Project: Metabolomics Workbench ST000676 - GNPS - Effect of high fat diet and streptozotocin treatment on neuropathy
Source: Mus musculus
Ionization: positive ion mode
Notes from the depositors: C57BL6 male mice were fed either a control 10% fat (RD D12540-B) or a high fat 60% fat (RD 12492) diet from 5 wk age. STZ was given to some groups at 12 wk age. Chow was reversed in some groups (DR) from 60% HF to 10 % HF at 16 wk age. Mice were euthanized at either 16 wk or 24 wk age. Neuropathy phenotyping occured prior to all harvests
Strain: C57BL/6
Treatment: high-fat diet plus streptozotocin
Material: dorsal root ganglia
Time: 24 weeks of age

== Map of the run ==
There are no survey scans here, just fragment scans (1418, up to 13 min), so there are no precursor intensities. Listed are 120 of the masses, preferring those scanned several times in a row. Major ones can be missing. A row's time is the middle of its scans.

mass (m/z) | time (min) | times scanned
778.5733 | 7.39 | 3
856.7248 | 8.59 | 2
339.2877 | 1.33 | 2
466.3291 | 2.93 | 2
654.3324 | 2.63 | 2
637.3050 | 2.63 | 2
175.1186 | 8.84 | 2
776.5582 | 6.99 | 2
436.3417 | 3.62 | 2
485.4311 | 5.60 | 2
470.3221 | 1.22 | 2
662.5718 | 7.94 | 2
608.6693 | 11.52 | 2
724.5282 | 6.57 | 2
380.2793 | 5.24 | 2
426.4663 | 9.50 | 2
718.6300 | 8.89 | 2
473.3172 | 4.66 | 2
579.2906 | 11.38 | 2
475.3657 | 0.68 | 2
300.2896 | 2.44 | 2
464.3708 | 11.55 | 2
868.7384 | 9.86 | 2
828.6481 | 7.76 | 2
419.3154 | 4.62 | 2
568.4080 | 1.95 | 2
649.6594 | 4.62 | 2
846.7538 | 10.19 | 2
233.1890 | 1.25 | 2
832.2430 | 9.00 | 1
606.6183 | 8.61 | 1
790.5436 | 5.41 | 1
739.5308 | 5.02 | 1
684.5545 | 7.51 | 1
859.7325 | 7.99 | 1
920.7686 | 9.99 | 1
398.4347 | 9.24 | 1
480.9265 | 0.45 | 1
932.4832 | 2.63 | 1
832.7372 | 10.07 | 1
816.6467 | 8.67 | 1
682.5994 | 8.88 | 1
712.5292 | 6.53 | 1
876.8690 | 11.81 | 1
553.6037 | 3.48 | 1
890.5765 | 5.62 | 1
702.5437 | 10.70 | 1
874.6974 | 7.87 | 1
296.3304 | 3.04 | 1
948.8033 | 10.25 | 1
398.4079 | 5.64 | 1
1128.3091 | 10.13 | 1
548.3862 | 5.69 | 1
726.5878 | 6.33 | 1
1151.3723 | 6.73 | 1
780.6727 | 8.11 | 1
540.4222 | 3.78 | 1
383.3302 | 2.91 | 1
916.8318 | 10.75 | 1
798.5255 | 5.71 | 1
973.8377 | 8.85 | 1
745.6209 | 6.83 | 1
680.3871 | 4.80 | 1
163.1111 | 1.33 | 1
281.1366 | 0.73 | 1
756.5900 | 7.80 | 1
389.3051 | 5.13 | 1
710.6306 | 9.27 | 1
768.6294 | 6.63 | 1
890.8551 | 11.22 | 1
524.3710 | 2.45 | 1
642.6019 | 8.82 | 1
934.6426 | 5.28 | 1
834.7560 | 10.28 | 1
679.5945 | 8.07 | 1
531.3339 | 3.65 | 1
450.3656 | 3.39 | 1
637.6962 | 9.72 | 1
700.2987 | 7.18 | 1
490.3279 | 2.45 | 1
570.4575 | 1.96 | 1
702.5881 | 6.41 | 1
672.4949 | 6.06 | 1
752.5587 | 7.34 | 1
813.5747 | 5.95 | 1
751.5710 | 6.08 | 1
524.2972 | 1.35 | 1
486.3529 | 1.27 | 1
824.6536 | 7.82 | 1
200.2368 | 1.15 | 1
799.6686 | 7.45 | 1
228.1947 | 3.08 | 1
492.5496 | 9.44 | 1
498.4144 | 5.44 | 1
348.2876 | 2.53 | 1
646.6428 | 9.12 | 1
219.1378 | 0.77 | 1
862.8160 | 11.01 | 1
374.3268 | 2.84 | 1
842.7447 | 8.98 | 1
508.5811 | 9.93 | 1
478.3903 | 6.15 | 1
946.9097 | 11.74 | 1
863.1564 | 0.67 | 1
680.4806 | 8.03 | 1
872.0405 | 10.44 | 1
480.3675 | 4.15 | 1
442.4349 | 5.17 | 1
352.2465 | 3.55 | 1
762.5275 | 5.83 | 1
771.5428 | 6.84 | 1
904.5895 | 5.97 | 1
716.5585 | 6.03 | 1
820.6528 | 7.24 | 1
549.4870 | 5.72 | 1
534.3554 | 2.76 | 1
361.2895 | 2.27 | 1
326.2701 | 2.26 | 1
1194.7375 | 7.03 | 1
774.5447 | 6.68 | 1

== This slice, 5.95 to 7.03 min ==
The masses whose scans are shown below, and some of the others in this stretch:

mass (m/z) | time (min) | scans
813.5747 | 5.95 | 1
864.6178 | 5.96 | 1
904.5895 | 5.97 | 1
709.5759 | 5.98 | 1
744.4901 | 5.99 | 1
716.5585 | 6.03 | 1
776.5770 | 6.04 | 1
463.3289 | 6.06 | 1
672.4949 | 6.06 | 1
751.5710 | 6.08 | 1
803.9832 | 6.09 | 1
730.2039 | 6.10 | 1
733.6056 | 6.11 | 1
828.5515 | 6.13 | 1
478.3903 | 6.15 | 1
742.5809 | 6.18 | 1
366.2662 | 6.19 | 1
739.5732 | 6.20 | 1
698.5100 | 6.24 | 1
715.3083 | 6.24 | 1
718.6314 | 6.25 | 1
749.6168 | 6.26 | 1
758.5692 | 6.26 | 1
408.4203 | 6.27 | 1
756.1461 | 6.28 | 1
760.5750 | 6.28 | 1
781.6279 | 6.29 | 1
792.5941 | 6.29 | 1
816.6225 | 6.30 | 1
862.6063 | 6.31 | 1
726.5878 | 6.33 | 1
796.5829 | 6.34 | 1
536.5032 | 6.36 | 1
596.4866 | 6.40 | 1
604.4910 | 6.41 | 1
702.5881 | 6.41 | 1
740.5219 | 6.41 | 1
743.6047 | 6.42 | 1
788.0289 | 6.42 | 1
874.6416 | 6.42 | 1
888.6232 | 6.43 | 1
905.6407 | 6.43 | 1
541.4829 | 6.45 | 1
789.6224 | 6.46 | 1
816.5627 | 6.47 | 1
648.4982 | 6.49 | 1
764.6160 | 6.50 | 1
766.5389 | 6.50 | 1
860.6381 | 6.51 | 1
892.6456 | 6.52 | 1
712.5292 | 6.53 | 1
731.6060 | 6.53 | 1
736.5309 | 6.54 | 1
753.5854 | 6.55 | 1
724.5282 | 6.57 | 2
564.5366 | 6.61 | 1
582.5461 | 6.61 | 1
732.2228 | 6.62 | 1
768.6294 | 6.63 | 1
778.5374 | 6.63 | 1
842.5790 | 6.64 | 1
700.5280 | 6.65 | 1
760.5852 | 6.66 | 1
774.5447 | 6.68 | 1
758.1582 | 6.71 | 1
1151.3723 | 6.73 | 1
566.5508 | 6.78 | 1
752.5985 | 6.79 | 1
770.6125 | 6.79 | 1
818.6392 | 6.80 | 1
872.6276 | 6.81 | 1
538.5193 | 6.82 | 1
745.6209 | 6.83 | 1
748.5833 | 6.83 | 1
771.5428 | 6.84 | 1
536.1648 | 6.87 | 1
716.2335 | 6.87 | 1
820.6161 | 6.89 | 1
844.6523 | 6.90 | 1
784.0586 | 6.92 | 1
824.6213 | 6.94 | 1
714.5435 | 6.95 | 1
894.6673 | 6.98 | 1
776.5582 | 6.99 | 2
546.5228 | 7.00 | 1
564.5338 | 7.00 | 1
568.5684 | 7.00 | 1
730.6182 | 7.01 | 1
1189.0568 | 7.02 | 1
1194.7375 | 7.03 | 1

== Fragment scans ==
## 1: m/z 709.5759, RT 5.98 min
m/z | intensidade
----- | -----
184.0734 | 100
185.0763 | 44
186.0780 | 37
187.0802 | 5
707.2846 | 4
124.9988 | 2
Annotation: Ion formula probably C38H80N2O7P+. The selected precursor is its M+2 isotope peak. Confidence 0.52.

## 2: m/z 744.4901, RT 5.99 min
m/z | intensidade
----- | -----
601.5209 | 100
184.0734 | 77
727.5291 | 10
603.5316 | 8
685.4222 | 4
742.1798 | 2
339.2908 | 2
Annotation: Ranked ion formulas (unconfirmed): C41H72NNaO7P+, score 0.19.

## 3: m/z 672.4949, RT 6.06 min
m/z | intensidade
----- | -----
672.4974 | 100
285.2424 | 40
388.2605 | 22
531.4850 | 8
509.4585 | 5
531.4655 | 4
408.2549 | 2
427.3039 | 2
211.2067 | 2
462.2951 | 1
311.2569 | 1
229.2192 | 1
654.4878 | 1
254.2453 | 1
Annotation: Tentatively the lipid PE O-32:3 (C37H70NO7P, [M+H]+). Confidence 0.66.
Peaks:
- 211.2067: C14H27O+
- 285.2424: C17H33O3+
- 388.2605: C20H39NO4P+
- 531.4655: C34H61NO3+•
- 672.4974: precursor

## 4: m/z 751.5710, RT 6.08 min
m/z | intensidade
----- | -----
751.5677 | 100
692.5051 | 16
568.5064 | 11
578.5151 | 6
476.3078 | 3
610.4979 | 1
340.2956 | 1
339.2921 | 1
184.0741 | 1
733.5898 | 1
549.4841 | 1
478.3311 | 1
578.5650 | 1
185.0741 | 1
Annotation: The ion is C41H81N2NaO6P+.

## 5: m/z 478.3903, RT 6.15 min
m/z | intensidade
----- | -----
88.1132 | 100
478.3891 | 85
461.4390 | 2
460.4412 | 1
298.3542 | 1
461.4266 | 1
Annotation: The ion is C29H52NO4+. This scan alone may not settle the call.

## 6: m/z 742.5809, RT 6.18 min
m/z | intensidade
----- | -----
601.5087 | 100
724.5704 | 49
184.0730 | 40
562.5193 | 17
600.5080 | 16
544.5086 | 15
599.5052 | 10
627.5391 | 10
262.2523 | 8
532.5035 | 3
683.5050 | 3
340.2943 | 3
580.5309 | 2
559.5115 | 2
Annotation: Precursor loses H2O to 724.5704, C6H12O6 to 562.5193.

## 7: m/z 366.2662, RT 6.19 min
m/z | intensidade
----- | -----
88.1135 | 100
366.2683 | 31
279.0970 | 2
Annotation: Ion formula probably C21H36NO4+. This scan alone may not settle the call.

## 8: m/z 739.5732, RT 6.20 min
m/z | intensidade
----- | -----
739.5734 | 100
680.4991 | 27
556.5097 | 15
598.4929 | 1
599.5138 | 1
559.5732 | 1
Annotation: C40H81N2NaO6P+; most likely C40H81N2O6P as [M+Na]+. No structure assigned. Confidence 0.88.
Peaks:
- 556.5097: C37H66NO2+
- 680.4991: C37H72NNaO6P+ loss of C3H9N
- 739.5734: precursor

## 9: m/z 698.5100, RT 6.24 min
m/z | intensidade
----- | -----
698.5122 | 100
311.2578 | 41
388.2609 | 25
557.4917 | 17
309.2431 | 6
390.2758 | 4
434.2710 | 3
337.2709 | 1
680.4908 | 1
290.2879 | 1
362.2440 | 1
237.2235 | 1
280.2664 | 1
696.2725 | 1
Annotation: Tentatively the lipid PE O-34:4 (C39H72NO7P, [M+H]+). Confidence 0.51.
Peaks:
- 309.2431: C19H33O3+
- 311.2578: C19H35O3+
- 388.2609: C20H39NO4P+
- 390.2758: C20H41NO4P+
- 557.4917: C37H65O3+
- 698.5122: precursor

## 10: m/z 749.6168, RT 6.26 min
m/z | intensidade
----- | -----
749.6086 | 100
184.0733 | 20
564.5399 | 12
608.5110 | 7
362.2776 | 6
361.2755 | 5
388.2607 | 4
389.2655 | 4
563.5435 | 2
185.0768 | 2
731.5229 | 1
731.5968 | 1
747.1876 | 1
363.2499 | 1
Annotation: Ranked ion formulas (unconfirmed): C41H86N2O7P+, score 0.29.

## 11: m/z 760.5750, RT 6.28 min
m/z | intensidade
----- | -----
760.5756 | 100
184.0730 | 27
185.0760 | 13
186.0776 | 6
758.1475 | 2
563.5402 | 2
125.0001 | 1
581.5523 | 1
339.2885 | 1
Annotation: Likely the lipid PC 34:2 (C42H80NO8P, [M+H]+). The selected precursor is its M+2 isotope peak. Confidence 0.89.

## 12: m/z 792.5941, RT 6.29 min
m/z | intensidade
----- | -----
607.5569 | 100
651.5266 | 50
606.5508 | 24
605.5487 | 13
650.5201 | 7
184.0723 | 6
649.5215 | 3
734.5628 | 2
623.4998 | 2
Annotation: Ion formula probably C46H83NO7P+. This scan alone may not settle the call. Confidence 0.68.
Peaks:
- 184.0723: C5H15NO4P+
- 605.5487: C39H73O4+

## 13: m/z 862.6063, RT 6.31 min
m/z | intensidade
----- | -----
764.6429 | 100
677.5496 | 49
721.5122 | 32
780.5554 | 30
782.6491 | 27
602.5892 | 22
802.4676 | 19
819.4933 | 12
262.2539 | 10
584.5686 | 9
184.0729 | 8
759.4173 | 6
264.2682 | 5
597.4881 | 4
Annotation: Lipid SHexCer 40:2;O2 (C46H87NO11S, [M+H]+); chains and positions are not fixed. This scan alone may not settle the call. Confidence 0.92.
Peaks:
- 262.2539: C18H32N+
- 264.2682: C18H34N+
- 597.4881: C36H69O4S+
- 602.5892: C40H76NO2+
- 764.6429: C46H86NO7+ loss of H2O4S
- 780.5554: C45H80O8S+•
- 782.6491: C46H88NO8+ loss of SO3

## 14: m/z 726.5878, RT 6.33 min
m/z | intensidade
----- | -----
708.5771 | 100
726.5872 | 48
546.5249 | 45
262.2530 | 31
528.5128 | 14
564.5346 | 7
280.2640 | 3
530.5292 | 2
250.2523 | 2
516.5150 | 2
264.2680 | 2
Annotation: Tentatively the lipid HexCer 36:2;O2 (C42H79NO8, [M+H]+). Confidence 0.63.
Peaks:
- 262.2530: C18H32N+
- 528.5128: C36H66NO+
- 546.5249: C36H68NO2+
- 564.5346: C36H70NO3+
- 708.5771: C42H78NO7+ loss of H2O
- 726.5872: precursor

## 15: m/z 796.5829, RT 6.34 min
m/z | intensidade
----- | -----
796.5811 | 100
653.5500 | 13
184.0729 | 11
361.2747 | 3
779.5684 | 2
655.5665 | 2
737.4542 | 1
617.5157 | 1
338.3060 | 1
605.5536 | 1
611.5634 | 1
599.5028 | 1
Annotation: Ion formula probably C45H83NO8P+. Confidence 0.72.
Peaks:
- 184.0729: C5H15NO4P+
- 338.3060: C21H40NO2+
- 361.2747: C23H37O3+
- 599.5028: C39H67O4+
- 617.5157: C39H69O5+
- 655.5665: C43H75O4+
- 796.5811: precursor

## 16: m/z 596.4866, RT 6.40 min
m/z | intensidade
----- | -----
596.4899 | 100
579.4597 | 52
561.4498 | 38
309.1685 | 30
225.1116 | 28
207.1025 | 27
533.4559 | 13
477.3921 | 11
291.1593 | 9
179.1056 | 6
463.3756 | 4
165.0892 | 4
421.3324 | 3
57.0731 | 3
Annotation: Ion formula probably C35H66NO6+. Confidence 0.66.
Peaks:
- 179.1056: C11H15O2+
- 207.1025: C12H15O3+
- 225.1116: C12H17O4+
- 291.1593: C17H23O4+
- 309.1685: C17H25O5+
- 421.3324: C26H45O4+
- 463.3756: C29H51O4+
- 477.3921: C30H53O4+
- 533.4559: C34H61O4+ loss of CH5NO2
- 561.4498: C35H61O5+ loss of H2O + NH3
- 579.4597: C35H63O6+ loss of NH3
- 596.4899: precursor

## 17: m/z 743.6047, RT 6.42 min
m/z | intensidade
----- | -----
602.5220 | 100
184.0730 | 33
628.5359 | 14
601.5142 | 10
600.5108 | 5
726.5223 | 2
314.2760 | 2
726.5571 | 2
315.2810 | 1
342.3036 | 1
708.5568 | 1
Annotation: The ion is C42H84N2O6P+. This scan alone may not settle the call.

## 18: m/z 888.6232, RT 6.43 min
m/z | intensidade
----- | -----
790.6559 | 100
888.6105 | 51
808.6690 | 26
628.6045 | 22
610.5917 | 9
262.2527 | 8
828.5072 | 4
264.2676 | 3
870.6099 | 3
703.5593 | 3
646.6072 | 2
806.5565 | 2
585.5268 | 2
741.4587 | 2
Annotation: Tentatively the lipid SHexCer 42:3;O2 (C48H89NO11S, [M+H]+). Confidence 0.99.
Peaks:
- 262.2527: C18H32N+
- 610.5917: C42H76NO+
- 790.6559: C48H88NO7+ loss of H2O4S
- 808.6690: C48H90NO8+ loss of SO3

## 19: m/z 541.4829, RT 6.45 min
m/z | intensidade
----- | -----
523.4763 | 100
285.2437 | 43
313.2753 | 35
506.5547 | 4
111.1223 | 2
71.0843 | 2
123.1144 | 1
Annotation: The ion is C33H65O5+. This scan alone may not settle the call.

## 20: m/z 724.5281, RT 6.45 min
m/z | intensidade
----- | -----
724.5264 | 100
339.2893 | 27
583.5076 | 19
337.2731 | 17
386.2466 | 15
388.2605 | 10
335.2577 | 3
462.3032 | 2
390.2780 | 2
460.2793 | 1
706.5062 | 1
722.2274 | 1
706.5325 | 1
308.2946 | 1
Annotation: Tentatively the lipid PE O-36:5 (C41H74NO7P, [M+H]+). Confidence 0.64.
Peaks:
- 335.2577: C21H35O3+
- 337.2731: C21H37O3+
- 339.2893: C21H39O3+
- 388.2605: C20H39NO4P+
- 583.5076: C39H67O3+
- 724.5264: precursor

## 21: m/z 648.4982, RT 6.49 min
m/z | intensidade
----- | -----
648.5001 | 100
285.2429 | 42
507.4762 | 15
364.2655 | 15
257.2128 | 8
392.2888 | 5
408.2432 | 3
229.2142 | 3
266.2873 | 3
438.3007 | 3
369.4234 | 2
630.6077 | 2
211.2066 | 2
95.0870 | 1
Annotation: C35H71NO7P+; most likely C35H70NO7P as [M+H]+. No structure assigned. Confidence 0.90. Likely class: Glycerophospholipids. This scan alone may not settle the call.
Peaks:
- 257.2128: C18H27N+•
- 285.2429: C17H33O3+
- 507.4762: C33H63O3+
- 648.5001: precursor

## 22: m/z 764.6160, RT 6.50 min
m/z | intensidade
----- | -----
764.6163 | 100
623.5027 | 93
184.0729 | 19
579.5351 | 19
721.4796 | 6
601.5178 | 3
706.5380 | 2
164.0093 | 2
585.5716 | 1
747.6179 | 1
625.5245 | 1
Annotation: Tentatively the lipid PC O-34:0;O (C42H86NO8P, [M+H]+). Confidence 0.62.
Peaks:
- 184.0729: C5H15NO4P+
- 579.5351: C37H71O4+
- 623.5027: C34H72O7P+
- 764.6163: precursor

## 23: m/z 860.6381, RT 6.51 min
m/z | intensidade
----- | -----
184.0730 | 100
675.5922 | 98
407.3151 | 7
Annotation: Likely the lipid PS 41:1 (C47H90NO10P, [M+H]+). Confidence 0.78.
Peaks:
- 184.0730: C5H15NO4P+
- 407.3151: C25H43O4+
- 675.5922: C43H79O5+

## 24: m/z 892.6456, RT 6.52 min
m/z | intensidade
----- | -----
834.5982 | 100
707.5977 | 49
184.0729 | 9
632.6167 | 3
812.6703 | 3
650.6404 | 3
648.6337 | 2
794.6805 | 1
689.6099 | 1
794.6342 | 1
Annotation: Ion formula probably C48H92NO11S+. The selected precursor is its M+2 isotope peak.

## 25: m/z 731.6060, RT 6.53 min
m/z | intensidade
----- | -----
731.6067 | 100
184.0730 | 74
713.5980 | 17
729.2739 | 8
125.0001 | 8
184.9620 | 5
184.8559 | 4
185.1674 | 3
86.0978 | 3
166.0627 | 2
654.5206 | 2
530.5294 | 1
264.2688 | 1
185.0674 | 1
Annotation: Level 3: SM 36:1;O2 | C41H83N2O6P | [M+H]+.
Peaks:
- 125.0001: C2H6O4P+
- 184.0730: C5H15NO4P+
- 713.5980: C41H82N2O5P+ loss of H2O
- 731.6067: precursor

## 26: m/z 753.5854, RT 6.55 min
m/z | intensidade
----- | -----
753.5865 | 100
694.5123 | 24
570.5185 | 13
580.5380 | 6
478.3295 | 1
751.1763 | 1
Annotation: Appears at about the same time as scan 25, and the two masses fit one molecule, C41H83N2O6P, as [M+H]+ there and [M+Na]+ here. So this ion is probably C41H83N2NaO6P+.
Peaks:
- 478.3295: C24H49NO6P+
- 694.5123: C38H74NNaO6P+ loss of C3H9N
- 753.5865: precursor

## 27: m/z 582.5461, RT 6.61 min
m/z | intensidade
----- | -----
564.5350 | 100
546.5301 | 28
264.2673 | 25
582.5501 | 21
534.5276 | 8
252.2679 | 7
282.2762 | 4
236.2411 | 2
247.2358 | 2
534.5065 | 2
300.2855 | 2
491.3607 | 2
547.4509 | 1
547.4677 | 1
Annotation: C36H72NO4+; most likely C36H71NO4 as [M+H]+. No structure assigned. Confidence 0.93. Likely class: Sphingolipids. This scan alone may not settle the call.
Peaks:
- 252.2679: C17H34N+
- 264.2673: C18H34N+
- 564.5350: C36H70NO3+ loss of H2O
- 582.5501: precursor

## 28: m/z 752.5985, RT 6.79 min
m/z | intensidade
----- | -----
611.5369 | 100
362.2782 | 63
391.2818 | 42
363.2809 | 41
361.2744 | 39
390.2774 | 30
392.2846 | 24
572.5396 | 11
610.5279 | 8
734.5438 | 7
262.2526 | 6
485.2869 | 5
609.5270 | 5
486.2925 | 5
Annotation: Likely the lipid HexCer 36:0;O2 (C42H83NO8, [M+Na]+). This scan alone may not settle the call. Confidence 0.70.
Peaks:
- 262.2526: C18H32N+
- 361.2744: C23H37O3+
- 391.2818: C22H40NaO4+
- 572.5396: C36H71NNaO2+
- 609.5270: C41H69O3+

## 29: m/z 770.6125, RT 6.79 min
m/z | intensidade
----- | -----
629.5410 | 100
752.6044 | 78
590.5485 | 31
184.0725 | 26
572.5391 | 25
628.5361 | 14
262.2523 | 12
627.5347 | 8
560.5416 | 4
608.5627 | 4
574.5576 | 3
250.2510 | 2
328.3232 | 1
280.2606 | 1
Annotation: The ion is C44H84NO9+. Confidence 0.95. Likely class: Sphingolipids. This scan alone may not settle the call.
Peaks:
- 262.2523: C18H32N+
- 560.5416: C37H70NO2+
- 572.5391: C38H70NO2+
- 590.5485: C38H72NO3+
- 627.5347: C41H71O4+
- 752.6044: C44H82NO8+ loss of H2O

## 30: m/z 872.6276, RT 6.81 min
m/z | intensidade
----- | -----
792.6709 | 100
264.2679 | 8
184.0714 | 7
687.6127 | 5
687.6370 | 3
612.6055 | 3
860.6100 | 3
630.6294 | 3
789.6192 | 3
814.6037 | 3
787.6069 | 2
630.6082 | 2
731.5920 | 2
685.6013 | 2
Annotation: Ion formula probably C48H90NO10S+. This ion alone may not settle the call. Confidence 0.71.
Peaks:
- 264.2679: C18H34N+
- 792.6709: C48H90NO7+ loss of SO3

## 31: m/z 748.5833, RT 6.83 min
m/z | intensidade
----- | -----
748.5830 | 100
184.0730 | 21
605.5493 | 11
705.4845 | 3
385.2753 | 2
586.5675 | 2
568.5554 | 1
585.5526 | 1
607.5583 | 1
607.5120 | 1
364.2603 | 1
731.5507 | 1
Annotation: Precursor ion composition C41H83NO8P+; no structure assigned.
Peaks:
- 184.0730: C5H15NO4P+
- 385.2753: C25H37O3+
- 605.5493: C39H73O4+
- 748.5830: precursor

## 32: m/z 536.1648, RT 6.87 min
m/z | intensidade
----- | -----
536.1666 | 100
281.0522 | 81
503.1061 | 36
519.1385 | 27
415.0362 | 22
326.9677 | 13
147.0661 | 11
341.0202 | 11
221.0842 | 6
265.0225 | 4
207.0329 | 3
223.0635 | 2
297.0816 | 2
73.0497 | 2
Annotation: Likely siloxane background ion. Confidence 0.95.

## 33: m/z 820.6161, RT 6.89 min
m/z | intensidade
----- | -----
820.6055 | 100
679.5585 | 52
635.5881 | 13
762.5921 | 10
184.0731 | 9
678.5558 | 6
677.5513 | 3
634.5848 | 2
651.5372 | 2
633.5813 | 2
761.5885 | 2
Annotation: Tentatively the lipid PC O-40:6 (C48H86NO7P, [M+H]+). This scan alone may not settle the call. Confidence 0.66.
Peaks:
- 184.0731: C5H15NO4P+
- 762.5921: C46H83O6P+•

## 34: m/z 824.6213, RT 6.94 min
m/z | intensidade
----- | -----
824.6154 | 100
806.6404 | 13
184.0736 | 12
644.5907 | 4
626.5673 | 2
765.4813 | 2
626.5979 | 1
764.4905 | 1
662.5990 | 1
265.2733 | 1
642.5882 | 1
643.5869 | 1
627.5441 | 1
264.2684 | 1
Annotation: Ion formula probably C47H87NO8P+. Confidence 0.82.
Peaks:
- 184.0736: C5H15NO4P+
- 626.5673: C45H72N+
- 824.6154: precursor

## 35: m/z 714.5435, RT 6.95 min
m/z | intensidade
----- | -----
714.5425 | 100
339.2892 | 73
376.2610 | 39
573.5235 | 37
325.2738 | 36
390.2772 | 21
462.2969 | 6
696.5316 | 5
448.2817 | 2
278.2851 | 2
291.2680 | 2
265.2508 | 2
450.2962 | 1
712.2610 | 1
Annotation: Ion formula probably C40H77NO7P+.
Peaks:
- 325.2738: C20H37O3+
- 339.2892: C21H39O3+
- 376.2610: C19H39NO4P+
- 462.2969: C23H45NO6P+
- 573.5235: C38H69O3+
- 696.5316: C40H75NO6P+ loss of H2O
- 714.5425: precursor

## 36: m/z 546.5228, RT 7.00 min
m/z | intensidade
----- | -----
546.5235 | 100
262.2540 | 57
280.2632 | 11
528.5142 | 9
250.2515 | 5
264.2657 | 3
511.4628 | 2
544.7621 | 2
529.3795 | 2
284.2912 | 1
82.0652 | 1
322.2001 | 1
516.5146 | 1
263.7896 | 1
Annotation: The ion is C36H68NO2+. Confidence 1.00. Likely class: Fatty Acyls.
Peaks:
- 250.2515: C17H32N+
- 262.2540: C18H32N+
- 280.2632: C18H34NO+
- 528.5142: C36H66NO+ loss of H2O
- 546.5235: precursor

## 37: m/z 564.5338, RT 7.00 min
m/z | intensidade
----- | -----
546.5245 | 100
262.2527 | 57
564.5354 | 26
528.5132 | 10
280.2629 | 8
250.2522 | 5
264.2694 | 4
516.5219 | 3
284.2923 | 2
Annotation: Tentatively the lipid Cer 36:2;O2 (C36H69NO3, [M+H]+). Confidence 0.58.
Peaks:
- 250.2522: C17H32N+
- 262.2527: C18H32N+
- 280.2629: C18H34NO+
- 528.5132: C36H66NO+ loss of 2 H2O
- 546.5245: C36H68NO2+ loss of H2O
- 564.5354: precursor

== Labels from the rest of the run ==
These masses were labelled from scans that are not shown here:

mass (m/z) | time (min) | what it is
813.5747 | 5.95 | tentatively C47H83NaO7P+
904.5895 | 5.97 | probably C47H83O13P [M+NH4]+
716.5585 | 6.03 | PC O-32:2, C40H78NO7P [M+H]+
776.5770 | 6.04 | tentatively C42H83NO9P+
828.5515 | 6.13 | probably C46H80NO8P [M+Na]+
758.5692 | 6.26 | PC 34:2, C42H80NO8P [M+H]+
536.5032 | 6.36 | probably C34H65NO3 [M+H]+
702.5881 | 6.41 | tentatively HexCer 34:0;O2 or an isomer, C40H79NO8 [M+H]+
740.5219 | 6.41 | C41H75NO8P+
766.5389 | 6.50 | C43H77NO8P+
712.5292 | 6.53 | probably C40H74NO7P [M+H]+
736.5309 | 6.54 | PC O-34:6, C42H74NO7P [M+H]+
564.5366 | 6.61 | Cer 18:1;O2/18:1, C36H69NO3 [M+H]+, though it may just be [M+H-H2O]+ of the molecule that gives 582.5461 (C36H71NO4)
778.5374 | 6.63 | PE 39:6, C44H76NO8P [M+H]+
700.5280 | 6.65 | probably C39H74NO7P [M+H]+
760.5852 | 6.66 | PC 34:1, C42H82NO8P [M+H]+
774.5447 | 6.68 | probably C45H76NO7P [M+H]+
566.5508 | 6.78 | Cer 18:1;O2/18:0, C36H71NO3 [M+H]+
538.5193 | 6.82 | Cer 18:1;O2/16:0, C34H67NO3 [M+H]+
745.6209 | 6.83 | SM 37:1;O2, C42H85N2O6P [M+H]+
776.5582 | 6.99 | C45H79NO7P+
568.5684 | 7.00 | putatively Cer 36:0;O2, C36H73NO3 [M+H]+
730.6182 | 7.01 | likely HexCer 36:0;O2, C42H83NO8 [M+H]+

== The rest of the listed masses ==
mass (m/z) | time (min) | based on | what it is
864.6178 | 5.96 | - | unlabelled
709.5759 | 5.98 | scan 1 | perhaps an isotope peak of C38H80N2O7P+
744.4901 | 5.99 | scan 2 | unlabelled
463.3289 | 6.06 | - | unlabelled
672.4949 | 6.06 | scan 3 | tentatively PE O-32:3, C37H70NO7P [M+H]+
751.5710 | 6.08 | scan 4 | probably C41H81N2NaO6P+
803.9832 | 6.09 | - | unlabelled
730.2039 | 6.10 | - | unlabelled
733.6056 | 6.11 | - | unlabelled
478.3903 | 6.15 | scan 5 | probably C29H52NO4+
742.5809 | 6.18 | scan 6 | unlabelled
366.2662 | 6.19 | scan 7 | tentatively C21H36NO4+
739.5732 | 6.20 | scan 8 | probably C40H81N2O6P [M+Na]+
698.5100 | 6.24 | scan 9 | tentatively PE O-34:4, C39H72NO7P [M+H]+
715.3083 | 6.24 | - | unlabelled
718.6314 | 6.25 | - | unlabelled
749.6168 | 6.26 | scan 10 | unlabelled
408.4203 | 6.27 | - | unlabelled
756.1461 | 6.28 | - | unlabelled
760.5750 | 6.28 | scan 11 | perhaps an isotope peak of C42H81NO8P+
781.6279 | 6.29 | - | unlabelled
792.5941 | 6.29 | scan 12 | tentatively C46H83NO7P+
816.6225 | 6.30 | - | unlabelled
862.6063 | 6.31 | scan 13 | likely SHexCer 40:2;O2, C46H87NO11S [M+H]+
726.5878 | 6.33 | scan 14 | tentatively HexCer 36:2;O2, C42H79NO8 [M+H]+
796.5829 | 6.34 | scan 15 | tentatively C45H83NO8P+
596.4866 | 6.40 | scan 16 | tentatively C35H66NO6+
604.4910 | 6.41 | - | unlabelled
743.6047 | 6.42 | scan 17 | probably C42H84N2O6P+
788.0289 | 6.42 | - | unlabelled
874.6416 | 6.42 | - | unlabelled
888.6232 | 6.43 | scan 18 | tentatively SHexCer 42:3;O2, C48H89NO11S [M+H]+
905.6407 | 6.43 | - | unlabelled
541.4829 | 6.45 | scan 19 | probably C33H65O5+
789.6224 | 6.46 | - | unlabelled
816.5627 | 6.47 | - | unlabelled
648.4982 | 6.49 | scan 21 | probably C35H70NO7P [M+H]+
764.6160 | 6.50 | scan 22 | tentatively PC O-34:0;O, C42H86NO8P [M+H]+
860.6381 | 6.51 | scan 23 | likely PS 41:1, C47H90NO10P [M+H]+
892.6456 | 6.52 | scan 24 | perhaps an isotope peak of C48H92NO11S+
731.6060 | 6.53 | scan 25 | SM 36:1;O2, C41H83N2O6P [M+H]+
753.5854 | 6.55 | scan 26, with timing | probably [M+Na]+ of the molecule that gives 731.6060 (SM 36:1;O2)
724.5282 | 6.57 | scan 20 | tentatively PE O-36:5, C41H74NO7P [M+H]+
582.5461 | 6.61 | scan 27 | probably C36H71NO4 [M+H]+
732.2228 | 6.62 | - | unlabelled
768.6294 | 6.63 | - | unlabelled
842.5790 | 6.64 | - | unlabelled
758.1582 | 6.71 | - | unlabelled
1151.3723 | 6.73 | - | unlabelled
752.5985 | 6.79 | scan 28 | likely HexCer 36:0;O2, C42H83NO8 [M+Na]+
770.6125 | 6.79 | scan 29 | probably C44H84NO9+
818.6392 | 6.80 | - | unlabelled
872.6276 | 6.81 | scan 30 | tentatively C48H90NO10S+
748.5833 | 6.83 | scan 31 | C41H83NO8P+
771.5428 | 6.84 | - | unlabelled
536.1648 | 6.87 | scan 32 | probably a siloxane background ion
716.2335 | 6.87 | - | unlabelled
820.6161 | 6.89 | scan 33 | tentatively PC O-40:6, C48H86NO7P [M+H]+
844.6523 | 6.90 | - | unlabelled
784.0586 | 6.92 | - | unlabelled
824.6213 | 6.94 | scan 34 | tentatively C47H87NO8P+
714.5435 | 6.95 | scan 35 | tentatively C40H77NO7P+
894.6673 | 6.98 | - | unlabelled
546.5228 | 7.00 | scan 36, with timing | probably [M+H-H2O]+ of the molecule that gives 564.5338 (tentatively Cer 36:2;O2)
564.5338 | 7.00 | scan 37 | tentatively Cer 36:2;O2, C36H69NO3 [M+H]+
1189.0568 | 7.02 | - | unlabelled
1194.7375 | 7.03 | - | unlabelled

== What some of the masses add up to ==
- At 6.53 min, 2 masses probably come from one molecule, SM 36:1;O2 (C41H83N2O6P): 731.6060 [M+H]+ and 753.5854 [M+Na]+.
- At 7.00 min, 2 masses probably come from one molecule, tentatively Cer 36:2;O2 (C36H69NO3): 564.5338 [M+H]+ and 546.5228 [M+H-H2O]+.